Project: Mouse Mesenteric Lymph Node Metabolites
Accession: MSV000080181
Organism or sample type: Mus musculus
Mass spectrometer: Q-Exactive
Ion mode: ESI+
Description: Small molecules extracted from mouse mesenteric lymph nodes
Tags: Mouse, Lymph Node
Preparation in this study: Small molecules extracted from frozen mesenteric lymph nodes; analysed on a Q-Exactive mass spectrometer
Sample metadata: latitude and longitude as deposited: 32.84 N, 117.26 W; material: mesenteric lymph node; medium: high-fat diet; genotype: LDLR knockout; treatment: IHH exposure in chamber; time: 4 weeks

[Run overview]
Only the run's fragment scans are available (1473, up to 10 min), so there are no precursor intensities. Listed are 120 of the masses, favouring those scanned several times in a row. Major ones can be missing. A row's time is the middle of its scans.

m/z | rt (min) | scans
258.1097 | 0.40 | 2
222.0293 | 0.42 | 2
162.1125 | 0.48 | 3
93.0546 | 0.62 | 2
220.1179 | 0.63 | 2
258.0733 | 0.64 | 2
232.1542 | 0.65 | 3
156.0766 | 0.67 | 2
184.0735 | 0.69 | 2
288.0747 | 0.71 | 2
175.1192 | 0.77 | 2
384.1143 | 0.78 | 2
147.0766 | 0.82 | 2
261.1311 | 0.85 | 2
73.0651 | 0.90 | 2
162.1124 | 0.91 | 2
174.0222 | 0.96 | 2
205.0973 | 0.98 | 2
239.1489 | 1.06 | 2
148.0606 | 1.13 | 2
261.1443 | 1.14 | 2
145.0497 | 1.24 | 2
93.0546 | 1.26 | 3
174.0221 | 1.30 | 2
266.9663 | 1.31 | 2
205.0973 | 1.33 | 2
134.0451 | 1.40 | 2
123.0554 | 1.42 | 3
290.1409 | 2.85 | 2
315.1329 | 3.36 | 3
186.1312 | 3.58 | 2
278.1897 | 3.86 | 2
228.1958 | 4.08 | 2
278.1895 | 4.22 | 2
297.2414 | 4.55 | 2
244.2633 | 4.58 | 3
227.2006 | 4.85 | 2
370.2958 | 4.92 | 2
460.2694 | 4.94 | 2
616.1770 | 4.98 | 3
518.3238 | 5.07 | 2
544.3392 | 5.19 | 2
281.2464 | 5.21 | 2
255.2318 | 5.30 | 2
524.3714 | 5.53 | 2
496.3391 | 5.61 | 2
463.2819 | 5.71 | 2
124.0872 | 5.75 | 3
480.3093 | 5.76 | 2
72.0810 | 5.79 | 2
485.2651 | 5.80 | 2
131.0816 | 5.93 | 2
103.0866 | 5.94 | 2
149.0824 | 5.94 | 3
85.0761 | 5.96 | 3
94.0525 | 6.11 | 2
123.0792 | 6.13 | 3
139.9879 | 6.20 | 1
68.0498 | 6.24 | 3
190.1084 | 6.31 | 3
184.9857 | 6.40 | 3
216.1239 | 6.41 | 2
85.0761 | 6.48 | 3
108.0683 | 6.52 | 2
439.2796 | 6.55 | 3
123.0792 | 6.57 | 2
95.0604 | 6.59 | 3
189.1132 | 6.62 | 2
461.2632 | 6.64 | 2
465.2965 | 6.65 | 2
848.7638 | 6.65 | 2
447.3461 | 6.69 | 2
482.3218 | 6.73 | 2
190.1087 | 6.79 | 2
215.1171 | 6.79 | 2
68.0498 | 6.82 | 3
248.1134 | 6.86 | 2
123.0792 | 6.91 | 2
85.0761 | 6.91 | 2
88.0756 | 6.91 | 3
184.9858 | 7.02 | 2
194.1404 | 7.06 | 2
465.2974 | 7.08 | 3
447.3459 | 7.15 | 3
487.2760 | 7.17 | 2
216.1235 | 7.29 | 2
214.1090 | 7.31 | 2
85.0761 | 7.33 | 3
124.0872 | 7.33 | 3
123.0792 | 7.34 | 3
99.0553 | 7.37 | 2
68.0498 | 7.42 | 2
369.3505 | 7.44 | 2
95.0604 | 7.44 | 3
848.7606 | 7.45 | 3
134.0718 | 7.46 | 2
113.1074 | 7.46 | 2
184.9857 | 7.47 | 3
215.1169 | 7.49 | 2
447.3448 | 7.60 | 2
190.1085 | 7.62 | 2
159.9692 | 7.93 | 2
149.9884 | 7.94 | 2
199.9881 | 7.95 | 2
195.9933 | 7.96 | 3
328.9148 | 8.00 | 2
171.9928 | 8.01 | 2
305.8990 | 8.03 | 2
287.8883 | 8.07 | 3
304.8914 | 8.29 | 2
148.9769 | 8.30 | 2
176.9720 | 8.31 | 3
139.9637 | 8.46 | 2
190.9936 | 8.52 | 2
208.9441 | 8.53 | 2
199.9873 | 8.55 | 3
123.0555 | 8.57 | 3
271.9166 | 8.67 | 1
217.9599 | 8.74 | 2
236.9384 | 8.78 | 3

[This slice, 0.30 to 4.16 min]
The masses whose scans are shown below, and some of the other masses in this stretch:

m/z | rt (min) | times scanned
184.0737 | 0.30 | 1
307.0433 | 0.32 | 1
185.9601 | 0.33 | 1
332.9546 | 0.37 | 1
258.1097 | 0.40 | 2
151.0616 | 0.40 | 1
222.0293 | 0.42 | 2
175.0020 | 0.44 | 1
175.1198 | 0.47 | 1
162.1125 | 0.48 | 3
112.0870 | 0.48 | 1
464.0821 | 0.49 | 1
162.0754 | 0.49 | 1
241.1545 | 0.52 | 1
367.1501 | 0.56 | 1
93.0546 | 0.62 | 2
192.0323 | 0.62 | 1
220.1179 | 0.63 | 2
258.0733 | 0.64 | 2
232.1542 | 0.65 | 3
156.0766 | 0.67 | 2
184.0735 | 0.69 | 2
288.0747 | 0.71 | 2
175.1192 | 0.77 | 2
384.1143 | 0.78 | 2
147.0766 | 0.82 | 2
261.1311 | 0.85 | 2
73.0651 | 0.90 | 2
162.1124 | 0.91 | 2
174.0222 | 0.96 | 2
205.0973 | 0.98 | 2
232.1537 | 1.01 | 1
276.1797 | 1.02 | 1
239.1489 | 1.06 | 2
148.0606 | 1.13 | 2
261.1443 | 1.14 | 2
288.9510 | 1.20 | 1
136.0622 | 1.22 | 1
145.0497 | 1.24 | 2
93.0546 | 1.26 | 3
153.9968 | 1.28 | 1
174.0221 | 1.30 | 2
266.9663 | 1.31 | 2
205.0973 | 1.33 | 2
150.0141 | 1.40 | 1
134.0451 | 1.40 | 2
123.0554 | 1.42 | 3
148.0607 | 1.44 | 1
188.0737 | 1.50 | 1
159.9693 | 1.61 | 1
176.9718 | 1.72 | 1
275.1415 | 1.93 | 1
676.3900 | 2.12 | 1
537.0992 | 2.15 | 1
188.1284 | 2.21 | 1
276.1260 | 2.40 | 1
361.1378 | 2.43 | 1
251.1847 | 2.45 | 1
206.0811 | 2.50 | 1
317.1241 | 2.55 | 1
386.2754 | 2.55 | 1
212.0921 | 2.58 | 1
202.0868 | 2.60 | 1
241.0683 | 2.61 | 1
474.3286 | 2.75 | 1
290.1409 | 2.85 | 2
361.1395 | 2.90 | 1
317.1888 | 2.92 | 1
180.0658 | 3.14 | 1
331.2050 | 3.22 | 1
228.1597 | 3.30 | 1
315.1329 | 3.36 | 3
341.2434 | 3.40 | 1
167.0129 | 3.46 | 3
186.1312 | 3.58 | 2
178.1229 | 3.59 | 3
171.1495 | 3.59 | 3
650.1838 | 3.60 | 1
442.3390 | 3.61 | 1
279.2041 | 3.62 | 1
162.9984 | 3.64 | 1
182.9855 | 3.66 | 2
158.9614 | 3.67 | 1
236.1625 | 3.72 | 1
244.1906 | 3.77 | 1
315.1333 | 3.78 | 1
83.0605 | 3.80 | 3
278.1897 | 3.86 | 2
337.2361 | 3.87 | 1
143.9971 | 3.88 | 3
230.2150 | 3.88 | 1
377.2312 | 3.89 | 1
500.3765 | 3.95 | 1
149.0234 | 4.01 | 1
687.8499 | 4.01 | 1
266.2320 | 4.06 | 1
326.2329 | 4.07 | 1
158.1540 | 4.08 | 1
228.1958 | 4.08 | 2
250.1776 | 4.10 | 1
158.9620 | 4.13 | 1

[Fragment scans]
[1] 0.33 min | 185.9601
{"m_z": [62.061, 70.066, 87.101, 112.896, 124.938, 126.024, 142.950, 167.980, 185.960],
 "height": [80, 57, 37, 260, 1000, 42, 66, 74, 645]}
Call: Likely inorganic or metal-containing ion.

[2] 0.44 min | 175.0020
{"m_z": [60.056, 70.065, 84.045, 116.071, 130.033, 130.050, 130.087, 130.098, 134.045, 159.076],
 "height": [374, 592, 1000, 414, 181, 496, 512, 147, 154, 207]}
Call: Not annotated.

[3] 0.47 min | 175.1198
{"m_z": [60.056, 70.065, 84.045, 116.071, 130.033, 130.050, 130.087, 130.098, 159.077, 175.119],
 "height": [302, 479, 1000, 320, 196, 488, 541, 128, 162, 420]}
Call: [M+H]+ of C6H14N4O2; best candidate, uncertain: Arginine, NC(N)=NCCCC(N)C(=O)O.
Peak formulas, by exact mass:
  70.065: C4H8N+
  84.045: C4H6NO+ (loss of C2H9N3O)
  116.071: C5H10NO2+ (loss of CH5N3)
  130.098: C5H12N3O+ (loss of CH3NO)
  175.119: C6H15N4O2+ (precursor)
Chance of each structure for C6H14N4O2 [M+H]+:
  Arginine, NC(N)=NCCCC(N)C(=O)O (53%)
  other (47%)

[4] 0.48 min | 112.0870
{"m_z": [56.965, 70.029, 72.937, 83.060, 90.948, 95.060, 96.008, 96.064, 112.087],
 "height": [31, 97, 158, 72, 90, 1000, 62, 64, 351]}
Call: [M+H]+ of C5H9N3; best candidate, uncertain: Histamine, NCCc1c[nH]cn1.
Peak formulas, by exact mass:
  83.060: C4H7N2+ (loss of CH3N)
  95.060: C5H7N2+ (loss of NH3)
  112.087: C5H10N3+ (precursor)
Chance of each structure for C5H9N3 [M+H]+:
  Histamine, NCCc1c[nH]cn1 (59%)
  other (41%)

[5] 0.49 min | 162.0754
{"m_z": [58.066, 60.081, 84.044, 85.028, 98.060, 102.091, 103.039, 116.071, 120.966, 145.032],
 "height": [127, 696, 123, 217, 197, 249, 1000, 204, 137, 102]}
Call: [M+H]+ of C6H11NO4; best candidate, uncertain: Glutamic acid gamma methyl ester, COC(=O)CCC(N)C(=O)O. Class: Carboxylic acids and derivatives.
Peak formulas, by exact mass:
  58.066: C3H8N+
  60.081: C3H10N+
  84.044: C4H6NO+ (loss of C2H6O3)
  85.028: C4H5O2+ (loss of C2H7NO2)
  98.060: C5H8NO+ (loss of CH2O2 + H2O)
  103.039: C4H7O3+ (loss of C2H5NO)
  116.071: C5H10NO2+ (loss of CH2O2)
Chance of each structure for C6H11NO4 [M+H]+:
  Glutamic acid gamma methyl ester, COC(=O)CCC(N)C(=O)O (64%)
  methyl glutamate, COC(=O)C(N)CCC(=O)O (3%)
  other (33%)

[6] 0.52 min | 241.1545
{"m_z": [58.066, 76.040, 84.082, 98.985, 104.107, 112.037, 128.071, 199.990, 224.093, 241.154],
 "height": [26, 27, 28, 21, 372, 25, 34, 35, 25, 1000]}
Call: Best ion formula, uncertain: C12H21N2O3+. The call may need more than this one scan.
Peak formulas, by exact mass:
  58.066: C3H8N+
  76.040: C2H6NO2+
  84.082: C5H10N+
  104.107: C5H14NO+
  128.071: C6H10NO2+
  241.154: C12H21N2O3+ (precursor)

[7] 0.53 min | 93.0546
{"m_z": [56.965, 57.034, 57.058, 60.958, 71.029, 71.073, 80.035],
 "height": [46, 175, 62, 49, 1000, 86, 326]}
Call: The ion is C3H9O3+. Some main peaks are unassigned, so the spectrum may be mixed.

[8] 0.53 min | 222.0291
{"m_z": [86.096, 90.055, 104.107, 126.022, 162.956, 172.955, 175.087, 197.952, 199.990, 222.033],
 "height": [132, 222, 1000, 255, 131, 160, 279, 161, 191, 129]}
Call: Best ion formula, uncertain: C5H14KNO4P+.

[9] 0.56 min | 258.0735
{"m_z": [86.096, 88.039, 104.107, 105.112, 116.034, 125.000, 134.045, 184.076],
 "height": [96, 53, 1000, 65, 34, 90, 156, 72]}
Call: Tentatively pantothenic acid, CC(C)(CO)C(O)C(=O)NCCC(=O)O or a related isomer (C9H17NO5, [M+K]+). This ion alone may not settle the call.
Peak formulas, by exact mass:
  86.096: C5H12N+
  88.039: C3H6NO2+
  104.107: C5H14NO+
  125.000: C4H6KO2+
  134.045: C4H8NO4+

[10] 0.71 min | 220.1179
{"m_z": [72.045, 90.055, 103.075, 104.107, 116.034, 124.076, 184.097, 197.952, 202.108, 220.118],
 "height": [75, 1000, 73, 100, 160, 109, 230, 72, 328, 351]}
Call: Comes out with scan 9, and the two masses fit one molecule, C9H17NO5, as [M+K]+ there and [M+H]+ here. pantothenic acid, C9H17NO5, [M+H]+, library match (level 2). SMILES CC(C)(CO)C(O)C(=O)NCCC(=O)O. (Organooxygen compounds).
Peak formulas, by exact mass:
  72.045: C3H6NO+
  90.055: C3H8NO2+
  103.075: C5H11O2+ (piece *C(O)C(C)(C)CO)
  116.034: C4H6NO3+ (piece *C(=O)NCCC(=O)O)
  124.076: C7H10NO+
  184.097: C9H14NO3+ (loss of 2 H2O)
  202.108: C9H16NO4+ (loss of H2O)
  220.118: C9H18NO5+ (precursor)

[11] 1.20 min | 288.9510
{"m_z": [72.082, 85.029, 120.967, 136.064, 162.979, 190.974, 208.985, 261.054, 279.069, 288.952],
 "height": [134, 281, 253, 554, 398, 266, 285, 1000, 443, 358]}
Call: Losses from the precursor: HPO3 to 208.985, H3PO4 to 190.974. By mass alone: 85.029 C4H5O2+, 72.082 C4H10N+.

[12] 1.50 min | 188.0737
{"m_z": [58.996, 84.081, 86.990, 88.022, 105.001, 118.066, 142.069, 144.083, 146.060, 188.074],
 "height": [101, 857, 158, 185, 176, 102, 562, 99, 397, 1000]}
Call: C8H14NO2S+; most likely C8H13NO2S as [M+H]+. No structure assigned. Class: Carboxylic acids and derivatives.
Peak formulas, by exact mass:
  58.996: C2H3S+
  84.081: C5H10N+
  86.990: C3H3OS+
  88.022: C3H6NS+
  105.001: C3H5O2S+ (loss of C5H9N)
  118.066: C8H8N+
  142.069: C7H12NS+ (loss of CH2O2)
  144.083: C7H14NS+ (loss of CO2)
  188.074: C8H14NO2S+ (precursor)
Chance of each structure for C8H13NO2S [M+H]+:
  CCCCC1=NC(C(=O)O)CS1 (in silico) (14%)
  CC(C)CC1=NC(C(=O)O)CS1 (12%)
  2-butan-2-yl-4,5-dihydro-1,3-thiazole-4-carboxylic acid, CCC(C)C1=NC(C(=O)O)CS1 (9%)
  other (65%)

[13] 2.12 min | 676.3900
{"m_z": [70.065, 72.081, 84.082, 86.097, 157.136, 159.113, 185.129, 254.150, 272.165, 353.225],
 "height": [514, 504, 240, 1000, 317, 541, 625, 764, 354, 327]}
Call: By mass alone: 86.097 C5H12N+, 84.082 C5H10N+, 72.081 C4H10N+, 70.065 C4H8N+.

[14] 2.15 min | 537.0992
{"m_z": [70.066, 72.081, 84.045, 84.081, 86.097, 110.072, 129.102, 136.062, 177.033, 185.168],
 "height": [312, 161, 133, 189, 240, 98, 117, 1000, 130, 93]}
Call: By mass alone: 86.097 C5H12N+, 84.081 C5H10N+, 84.045 C4H6NO+, 72.081 C4H10N+, 70.066 C4H8N+.

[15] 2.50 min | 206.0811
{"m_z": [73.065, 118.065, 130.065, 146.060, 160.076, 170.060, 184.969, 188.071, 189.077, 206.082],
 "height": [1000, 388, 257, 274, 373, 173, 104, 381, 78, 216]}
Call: [M+H]+ of C11H11NO3, probably Indolelactic acid, O=C(O)C(O)Cc1c[nH]c2ccccc12. Class: Indoles and derivatives.
Peak formulas, by exact mass:
  118.065: C8H8N+ (piece *c1c[nH]c2ccccc12)
  130.065: C9H8N+ indolylmethyl (quinolinium)
  146.060: C9H8NO+ (loss of C2H4O2)
  160.076: C10H10NO+ (loss of CH2O2)
  170.060: C11H8NO+ (loss of 2 H2O)
  188.071: C11H10NO2+ (loss of H2O)
  206.082: C11H12NO3+ (precursor)
Chance of each structure for C11H11NO3 [M+H]+:
  Indolelactic acid, O=C(O)C(O)Cc1c[nH]c2ccccc12 (81%)
  2-hydroxy-3-(1H-indol-5-yl)propanoic acid, O=C(O)C(O)Cc1ccc2[nH]ccc2c1 (5%)
  other (14%)

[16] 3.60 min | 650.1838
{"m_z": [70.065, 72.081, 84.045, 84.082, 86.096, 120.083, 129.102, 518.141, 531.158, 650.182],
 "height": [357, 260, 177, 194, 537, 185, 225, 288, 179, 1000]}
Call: Losses from the precursor: C5H8O4 to 518.141. By mass alone: 86.096 C5H12N+, 84.082 C5H10N+, 84.045 C4H6NO+, 72.081 C4H10N+, 70.065 C4H8N+.

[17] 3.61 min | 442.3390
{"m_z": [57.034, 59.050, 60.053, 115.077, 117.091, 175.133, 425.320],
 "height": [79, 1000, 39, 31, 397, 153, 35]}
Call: [M+NH4]+ of C21H44O8, probably PPG (7), CC(O)COC(C)COC(C)COC(C)COC(C)COC(C)COC(C)CO. Class: Organooxygen compounds.
Peak formulas, by exact mass:
  57.034: C3H5O+
  59.050: C3H7O+
  117.091: C6H13O2+
  175.133: C9H19O3+
Chance of each structure for C21H44O8 [M+NH4]+:
  PPG (7), CC(O)COC(C)COC(C)COC(C)COC(C)COC(C)COC(C)CO (86%)
  CC(O)COCC(C)OCC(C)OCC(C)OCC(C)OCC(C)OCC(C)O (3%)
  other (11%)

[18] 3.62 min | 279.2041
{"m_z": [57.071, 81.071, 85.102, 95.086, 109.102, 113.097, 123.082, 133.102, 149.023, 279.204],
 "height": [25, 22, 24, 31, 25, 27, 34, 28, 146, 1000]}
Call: The ion is C14H28N2NaO2+. This ion alone may not settle the call.

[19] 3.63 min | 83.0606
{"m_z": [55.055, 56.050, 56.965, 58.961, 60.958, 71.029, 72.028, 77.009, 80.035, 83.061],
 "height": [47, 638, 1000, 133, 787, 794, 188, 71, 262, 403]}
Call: Losses from the precursor: HCN to 56.050. By mass alone: 56.050 C3H6N+.

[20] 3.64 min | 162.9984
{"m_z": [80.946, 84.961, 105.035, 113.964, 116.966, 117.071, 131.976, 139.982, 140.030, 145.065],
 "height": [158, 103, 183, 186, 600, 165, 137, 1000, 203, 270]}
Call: Likely inorganic or metal-containing ion.

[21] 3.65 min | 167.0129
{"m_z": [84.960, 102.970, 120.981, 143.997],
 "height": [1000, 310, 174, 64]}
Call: Likely inorganic or metal-containing ion.

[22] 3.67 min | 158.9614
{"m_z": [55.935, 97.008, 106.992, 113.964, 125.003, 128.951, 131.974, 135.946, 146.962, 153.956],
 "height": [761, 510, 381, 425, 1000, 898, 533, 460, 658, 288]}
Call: Likely salt cluster ion.

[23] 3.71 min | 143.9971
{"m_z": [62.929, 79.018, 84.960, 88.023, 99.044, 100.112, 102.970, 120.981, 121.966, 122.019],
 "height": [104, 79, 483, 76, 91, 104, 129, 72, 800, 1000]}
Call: Likely inorganic or metal-containing ion. A better scan would help confirm this.

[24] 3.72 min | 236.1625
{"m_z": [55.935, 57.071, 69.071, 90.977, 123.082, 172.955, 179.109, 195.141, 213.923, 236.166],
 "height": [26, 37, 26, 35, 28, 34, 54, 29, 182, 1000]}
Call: Likely inorganic or metal-containing ion. A better scan would help confirm this.

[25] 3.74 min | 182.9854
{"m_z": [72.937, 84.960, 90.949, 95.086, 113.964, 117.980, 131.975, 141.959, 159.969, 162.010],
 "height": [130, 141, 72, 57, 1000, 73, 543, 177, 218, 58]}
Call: Likely inorganic or metal-containing ion.

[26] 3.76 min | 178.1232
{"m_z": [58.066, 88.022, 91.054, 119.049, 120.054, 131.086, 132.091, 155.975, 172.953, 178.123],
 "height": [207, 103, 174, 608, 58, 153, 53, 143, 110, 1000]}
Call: Best ion formula, uncertain: C11H16NO+. A better scan would help confirm this.
Peak formulas, by exact mass:
  58.066: C3H8N+
  91.054: C7H7+ (loss of C4H9NO)
  119.049: C8H7O+ (loss of C3H9N)
  131.086: C10H11+ (loss of CH5NO)
  178.123: C11H16NO+ (precursor)
Chance of each structure for C11H16NO [M]+:
  trimethyl(phenacyl)azanium, C[N+](C)(C)CC(=O)c1ccccc1 (18%)
  (3-formylphenyl)methyl-trimethylazanium, C[N+](C)(C)Cc1cccc(C=O)c1 (15%)
  (2-formylphenyl)methyl-trimethylazanium, C[N+](C)(C)Cc1ccccc1C=O (13%)
  (4-formylphenyl)methyl-trimethylazanium, C[N+](C)(C)Cc1ccc(C=O)cc1 (3%)
  other (51%)

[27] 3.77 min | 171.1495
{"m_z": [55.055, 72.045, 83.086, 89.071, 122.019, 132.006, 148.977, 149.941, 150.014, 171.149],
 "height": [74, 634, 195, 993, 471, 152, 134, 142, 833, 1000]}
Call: [M+H]+ of C9H18N2O; best candidate, uncertain: 3-Cyclohexyl-1,1-dimethylurea, CN(C)C(=O)NC1CCCCC1.
Peak formulas, by exact mass:
  55.055: C4H7+
  72.045: C3H6NO+ (loss of C6H13N)
  83.086: C6H11+ (loss of C3H8N2O)
  89.071: C3H9N2O+ (loss of C6H10)
  171.149: C9H19N2O+ (precursor)
Chance of each structure for C9H18N2O [M+H]+:
  3-Cyclohexyl-1,1-dimethylurea, CN(C)C(=O)NC1CCCCC1 (61%)
  other (39%)

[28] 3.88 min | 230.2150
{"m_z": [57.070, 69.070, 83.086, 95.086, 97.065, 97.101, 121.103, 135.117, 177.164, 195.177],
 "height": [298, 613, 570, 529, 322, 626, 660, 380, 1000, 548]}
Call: Losses from the precursor: H2O + NH3 to 195.177.

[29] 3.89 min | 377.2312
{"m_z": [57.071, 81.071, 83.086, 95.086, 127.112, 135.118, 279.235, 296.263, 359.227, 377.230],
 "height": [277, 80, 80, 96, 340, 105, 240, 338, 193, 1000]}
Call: C20H34NaO5+; most likely C20H34O5 as [M+Na]+. No structure assigned.
Peak formulas, by exact mass:
  57.071: C4H9+
  81.071: C6H9+
  83.086: C6H11+
  95.086: C7H11+
  127.112: C8H15O+
  135.118: C10H15+
  377.230: C20H34NaO5+ (precursor)
Chance of each structure for C20H34O5 [M+Na]+:
  alprostadil, CCCCCC(O)C=CC1C(O)CC(=O)C1CCCCCCC(=O)O (6%)
  5-F2c-IsoP, CCCCCC=CCC1C(O)CC(O)C1C=CC(O)CCCC(=O)O (4%)
  Prostaglandin H1, CCCCCC(O)C=CC1C2CC(OO2)C1CCCCCCC(=O)O (4%)
  other (86%)

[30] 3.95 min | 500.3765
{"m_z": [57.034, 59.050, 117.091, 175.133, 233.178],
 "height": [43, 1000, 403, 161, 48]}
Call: [M+NH4]+ of C24H50O9, probably PPG (8), CC(O)COC(C)COC(C)COC(C)COC(C)COC(C)COC(C)COC(C)CO. Class: Organooxygen compounds.
Peak formulas, by exact mass:
  57.034: C3H5O+
  59.050: C3H7O+
  117.091: C6H13O2+
  175.133: C9H19O3+
Chance of each structure for C24H50O9 [M+NH4]+:
  PPG (8), CC(O)COC(C)COC(C)COC(C)COC(C)COC(C)COC(C)COC(C)CO (72%)
  CC(O)COC(C)COC(C)COC(C)COCC(C)OCC(C)OCC(C)OCC(C)O (6%)
  other (22%)

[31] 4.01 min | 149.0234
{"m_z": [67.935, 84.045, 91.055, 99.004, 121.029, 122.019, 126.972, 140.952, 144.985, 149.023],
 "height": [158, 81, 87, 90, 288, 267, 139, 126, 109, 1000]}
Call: Best ion formula, uncertain: C8H5O3+.

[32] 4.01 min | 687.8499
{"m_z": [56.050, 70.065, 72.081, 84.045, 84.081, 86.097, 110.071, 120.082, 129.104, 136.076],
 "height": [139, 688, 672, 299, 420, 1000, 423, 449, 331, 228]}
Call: By mass alone: 86.097 C5H12N+, 84.081 C5H10N+, 84.045 C4H6NO+, 72.081 C4H10N+, 70.065 C4H8N+, 56.050 C3H6N+.

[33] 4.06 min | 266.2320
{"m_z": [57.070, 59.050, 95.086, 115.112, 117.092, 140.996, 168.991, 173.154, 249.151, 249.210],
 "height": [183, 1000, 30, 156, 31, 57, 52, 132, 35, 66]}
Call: Tentatively Tri(propylene glycol) butyl ether, CCCCOCC(C)OCC(C)OCC(C)O or a related isomer (C13H28O4, [M+NH4]+). Class: Organooxygen compounds.
Peak formulas, by exact mass:
  57.070: C4H9+
  59.050: C3H7O+
  115.112: C7H15O+
  173.154: C10H21O2+
Chance of each structure for C13H28O4 [M+NH4]+:
  Tri(propylene glycol) butyl ether, CCCCOCC(C)OCC(C)OCC(C)O (37%)
  3-[3-(3-butoxypropoxy)propoxy]propan-1-ol, CCCCOCCCOCCCOCCCO (14%)
  other (49%)

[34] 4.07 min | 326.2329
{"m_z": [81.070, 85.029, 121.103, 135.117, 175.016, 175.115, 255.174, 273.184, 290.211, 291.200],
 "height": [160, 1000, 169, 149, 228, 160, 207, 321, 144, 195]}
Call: Best ion formula, uncertain: C18H32NO4+.
Peak formulas, by exact mass:
  81.070: C6H9+
  85.029: C4H5O2+
  135.117: C10H15+
  255.174: C18H23O+
  273.184: C18H25O2+ (loss of 2 H2O + NH3)
  290.211: C18H28NO2+ (loss of 2 H2O)
Chance of each structure for C18H28O4 [M+NH4]+:
  CC1(CCC(=O)O)C(=O)CCC2C1CCC1(C)C(O)CCC21 (16%)
  C=C1CCC2C(C)(C(=O)O)CCCC2(C)C1CCC(=O)OC (10%)
  other (74%)

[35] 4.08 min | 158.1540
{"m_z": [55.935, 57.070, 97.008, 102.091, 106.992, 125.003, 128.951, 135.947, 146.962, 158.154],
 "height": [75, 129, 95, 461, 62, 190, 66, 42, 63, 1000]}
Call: C9H20NO+; most likely C9H19NO as [M+H]+. No structure assigned.
Peak formulas, by exact mass:
  57.070: C4H9+
  102.091: C5H12NO+ (loss of C4H8)
  158.154: C9H20NO+ (precursor)
Chance of each structure for C9H19NO [M+H]+:
  3-methyl-N-(2-methylpropyl)butanamide, CC(C)CNC(=O)CC(C)C (6%)
  N-(2-methylpropyl)pentanamide, CCCCC(=O)NCC(C)C (6%)
  N,N-dibutylformamide, CCCCN(C=O)CCCC (5%)
  other (83%)

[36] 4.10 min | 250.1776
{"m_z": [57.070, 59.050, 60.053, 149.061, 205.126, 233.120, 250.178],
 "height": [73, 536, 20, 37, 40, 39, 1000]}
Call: Tentatively 13-aminotridec-8-enoic acid, NCCCCC=CCCCCCCC(=O)O or a related isomer (C13H25NO2, [M+Na]+). Class: Fatty Acyls. This ion alone may not settle the call.
Peak formulas, by exact mass:
  57.070: C4H9+
  59.050: C3H7O+
  250.178: C13H25NNaO2+ (precursor)

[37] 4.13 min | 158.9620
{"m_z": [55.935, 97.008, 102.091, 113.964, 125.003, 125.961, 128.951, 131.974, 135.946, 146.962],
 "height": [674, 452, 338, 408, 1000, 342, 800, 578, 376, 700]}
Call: Likely salt cluster ion.

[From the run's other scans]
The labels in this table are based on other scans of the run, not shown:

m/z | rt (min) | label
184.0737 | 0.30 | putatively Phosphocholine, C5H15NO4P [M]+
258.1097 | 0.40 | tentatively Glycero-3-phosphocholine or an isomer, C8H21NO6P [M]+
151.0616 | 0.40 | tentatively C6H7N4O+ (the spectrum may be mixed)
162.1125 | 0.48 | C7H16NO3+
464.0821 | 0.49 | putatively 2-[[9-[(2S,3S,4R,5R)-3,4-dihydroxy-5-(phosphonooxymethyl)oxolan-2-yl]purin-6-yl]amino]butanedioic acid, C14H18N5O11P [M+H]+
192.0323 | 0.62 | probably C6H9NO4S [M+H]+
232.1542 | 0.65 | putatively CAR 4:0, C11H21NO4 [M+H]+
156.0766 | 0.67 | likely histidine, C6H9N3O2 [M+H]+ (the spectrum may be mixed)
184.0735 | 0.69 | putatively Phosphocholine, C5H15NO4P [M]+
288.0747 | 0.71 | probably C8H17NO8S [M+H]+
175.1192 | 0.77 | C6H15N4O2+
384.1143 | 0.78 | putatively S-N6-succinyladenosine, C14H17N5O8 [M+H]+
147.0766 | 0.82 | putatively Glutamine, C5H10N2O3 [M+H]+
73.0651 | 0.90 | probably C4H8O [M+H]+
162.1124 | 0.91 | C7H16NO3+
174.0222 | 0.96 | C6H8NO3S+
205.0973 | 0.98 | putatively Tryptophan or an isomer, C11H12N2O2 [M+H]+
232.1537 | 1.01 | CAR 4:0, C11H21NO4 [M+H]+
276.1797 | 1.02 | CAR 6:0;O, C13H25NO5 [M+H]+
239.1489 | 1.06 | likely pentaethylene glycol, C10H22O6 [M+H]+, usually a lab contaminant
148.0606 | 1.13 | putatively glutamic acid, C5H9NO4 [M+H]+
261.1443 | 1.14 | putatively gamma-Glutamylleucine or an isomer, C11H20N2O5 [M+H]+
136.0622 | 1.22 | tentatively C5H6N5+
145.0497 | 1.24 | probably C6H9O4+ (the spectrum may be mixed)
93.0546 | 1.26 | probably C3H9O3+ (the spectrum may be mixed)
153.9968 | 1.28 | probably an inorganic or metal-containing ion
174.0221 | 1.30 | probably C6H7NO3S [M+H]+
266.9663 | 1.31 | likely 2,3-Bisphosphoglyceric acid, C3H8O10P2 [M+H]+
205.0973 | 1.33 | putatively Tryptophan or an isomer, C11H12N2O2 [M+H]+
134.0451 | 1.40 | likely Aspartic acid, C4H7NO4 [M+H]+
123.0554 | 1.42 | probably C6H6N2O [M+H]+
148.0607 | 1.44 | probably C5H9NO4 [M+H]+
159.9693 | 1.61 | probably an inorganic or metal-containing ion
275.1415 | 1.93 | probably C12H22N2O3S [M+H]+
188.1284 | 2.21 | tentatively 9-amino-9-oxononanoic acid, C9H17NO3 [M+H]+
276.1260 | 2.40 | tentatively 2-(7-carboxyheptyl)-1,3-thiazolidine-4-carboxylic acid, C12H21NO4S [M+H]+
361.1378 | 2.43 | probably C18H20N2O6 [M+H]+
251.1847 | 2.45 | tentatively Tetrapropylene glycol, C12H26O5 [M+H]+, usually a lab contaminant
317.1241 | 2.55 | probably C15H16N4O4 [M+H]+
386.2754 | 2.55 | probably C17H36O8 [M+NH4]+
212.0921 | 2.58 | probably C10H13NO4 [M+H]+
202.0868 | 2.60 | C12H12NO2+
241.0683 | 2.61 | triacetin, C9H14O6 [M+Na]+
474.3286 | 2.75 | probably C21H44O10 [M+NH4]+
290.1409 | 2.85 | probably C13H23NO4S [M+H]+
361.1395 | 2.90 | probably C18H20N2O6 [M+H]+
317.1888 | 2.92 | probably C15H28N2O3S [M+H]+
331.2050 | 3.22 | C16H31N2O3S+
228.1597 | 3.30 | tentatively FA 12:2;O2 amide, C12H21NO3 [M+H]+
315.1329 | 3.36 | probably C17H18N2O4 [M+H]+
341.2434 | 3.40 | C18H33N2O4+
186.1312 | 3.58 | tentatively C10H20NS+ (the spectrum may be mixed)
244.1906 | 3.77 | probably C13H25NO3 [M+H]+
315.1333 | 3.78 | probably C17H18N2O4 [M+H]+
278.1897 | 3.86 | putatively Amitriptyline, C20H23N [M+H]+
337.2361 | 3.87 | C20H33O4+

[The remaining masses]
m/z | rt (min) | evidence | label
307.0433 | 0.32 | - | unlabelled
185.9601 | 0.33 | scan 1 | probably an inorganic or metal-containing ion
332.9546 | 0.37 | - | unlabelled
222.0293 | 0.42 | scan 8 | tentatively C5H14KNO4P+
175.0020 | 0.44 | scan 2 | unlabelled
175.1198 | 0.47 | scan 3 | tentatively Arginine, C6H14N4O2 [M+H]+
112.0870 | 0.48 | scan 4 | tentatively Histamine, C5H9N3 [M+H]+
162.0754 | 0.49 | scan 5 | tentatively Glutamic acid gamma methyl ester, C6H11NO4 [M+H]+
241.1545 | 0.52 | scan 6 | tentatively C12H21N2O3+
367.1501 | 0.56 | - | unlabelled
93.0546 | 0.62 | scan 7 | probably C3H9O3+ (the spectrum may be mixed)
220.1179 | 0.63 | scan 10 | putatively pantothenic acid, C9H17NO5 [M+H]+
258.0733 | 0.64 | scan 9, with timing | probably [M+K]+ of the molecule that gives 220.1179 (putatively pantothenic acid)
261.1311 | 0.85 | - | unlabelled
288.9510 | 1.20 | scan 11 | unlabelled
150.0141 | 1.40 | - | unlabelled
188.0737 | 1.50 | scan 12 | probably C8H13NO2S [M+H]+
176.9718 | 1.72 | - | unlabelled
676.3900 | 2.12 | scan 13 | unlabelled
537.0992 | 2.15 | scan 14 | unlabelled
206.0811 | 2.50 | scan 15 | likely Indolelactic acid, C11H11NO3 [M+H]+
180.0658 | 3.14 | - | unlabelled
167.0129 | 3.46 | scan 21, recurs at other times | probably an inorganic or metal-containing ion (perhaps background, or a peak's tail)
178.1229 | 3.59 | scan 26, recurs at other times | tentatively C11H16NO+ (perhaps background, or a peak's tail)
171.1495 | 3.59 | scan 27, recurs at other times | tentatively 3-Cyclohexyl-1,1-dimethylurea, C9H18N2O [M+H]+ (perhaps background, or a peak's tail)
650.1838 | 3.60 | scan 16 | unlabelled
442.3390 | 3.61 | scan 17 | likely PPG (7), C21H44O8 [M+NH4]+, usually a lab contaminant
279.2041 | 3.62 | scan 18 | probably C14H28N2NaO2+
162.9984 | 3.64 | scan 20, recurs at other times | probably an inorganic or metal-containing ion (perhaps background, or a peak's tail)
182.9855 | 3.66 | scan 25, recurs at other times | probably an inorganic or metal-containing ion (perhaps background, or a peak's tail)
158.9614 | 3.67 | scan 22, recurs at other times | probably a salt cluster ion (perhaps background, or a peak's tail)
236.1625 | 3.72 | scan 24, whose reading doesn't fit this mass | unlabelled
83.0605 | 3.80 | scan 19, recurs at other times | unlabelled (perhaps background, or a peak's tail)
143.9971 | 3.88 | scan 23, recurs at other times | probably an inorganic or metal-containing ion (perhaps background, or a peak's tail)
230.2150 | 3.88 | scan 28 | unlabelled
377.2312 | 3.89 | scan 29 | probably C20H34O5 [M+Na]+
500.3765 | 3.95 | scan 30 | likely PPG (8), C24H50O9 [M+NH4]+, usually a lab contaminant
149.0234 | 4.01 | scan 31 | tentatively C8H5O3+
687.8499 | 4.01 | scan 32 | unlabelled
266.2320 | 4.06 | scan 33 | tentatively Tri(propylene glycol) butyl ether or an isomer, C13H28O4 [M+NH4]+, usually a lab contaminant
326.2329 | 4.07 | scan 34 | tentatively C18H32NO4+
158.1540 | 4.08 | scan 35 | probably C9H19NO [M+H]+
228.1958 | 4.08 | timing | probably [M+H]+ of the molecule that gives 250.1776 (tentatively 13-aminotridec-8-enoic acid or an isomer)
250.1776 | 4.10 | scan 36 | tentatively 13-aminotridec-8-enoic acid or an isomer, C13H25NO2 [M+Na]+
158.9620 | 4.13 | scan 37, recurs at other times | probably a salt cluster ion (perhaps background, or a peak's tail)

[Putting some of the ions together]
- At 0.63 min, 2 masses probably come from one molecule, putatively pantothenic acid (C9H17NO5): 220.1179 [M+H]+ and 258.0733 [M+K]+.
- At 4.10 min, 2 masses probably come from one molecule, tentatively 13-aminotridec-8-enoic acid or an isomer (C13H25NO2): 250.1776 [M+Na]+ and 228.1958 [M+H]+.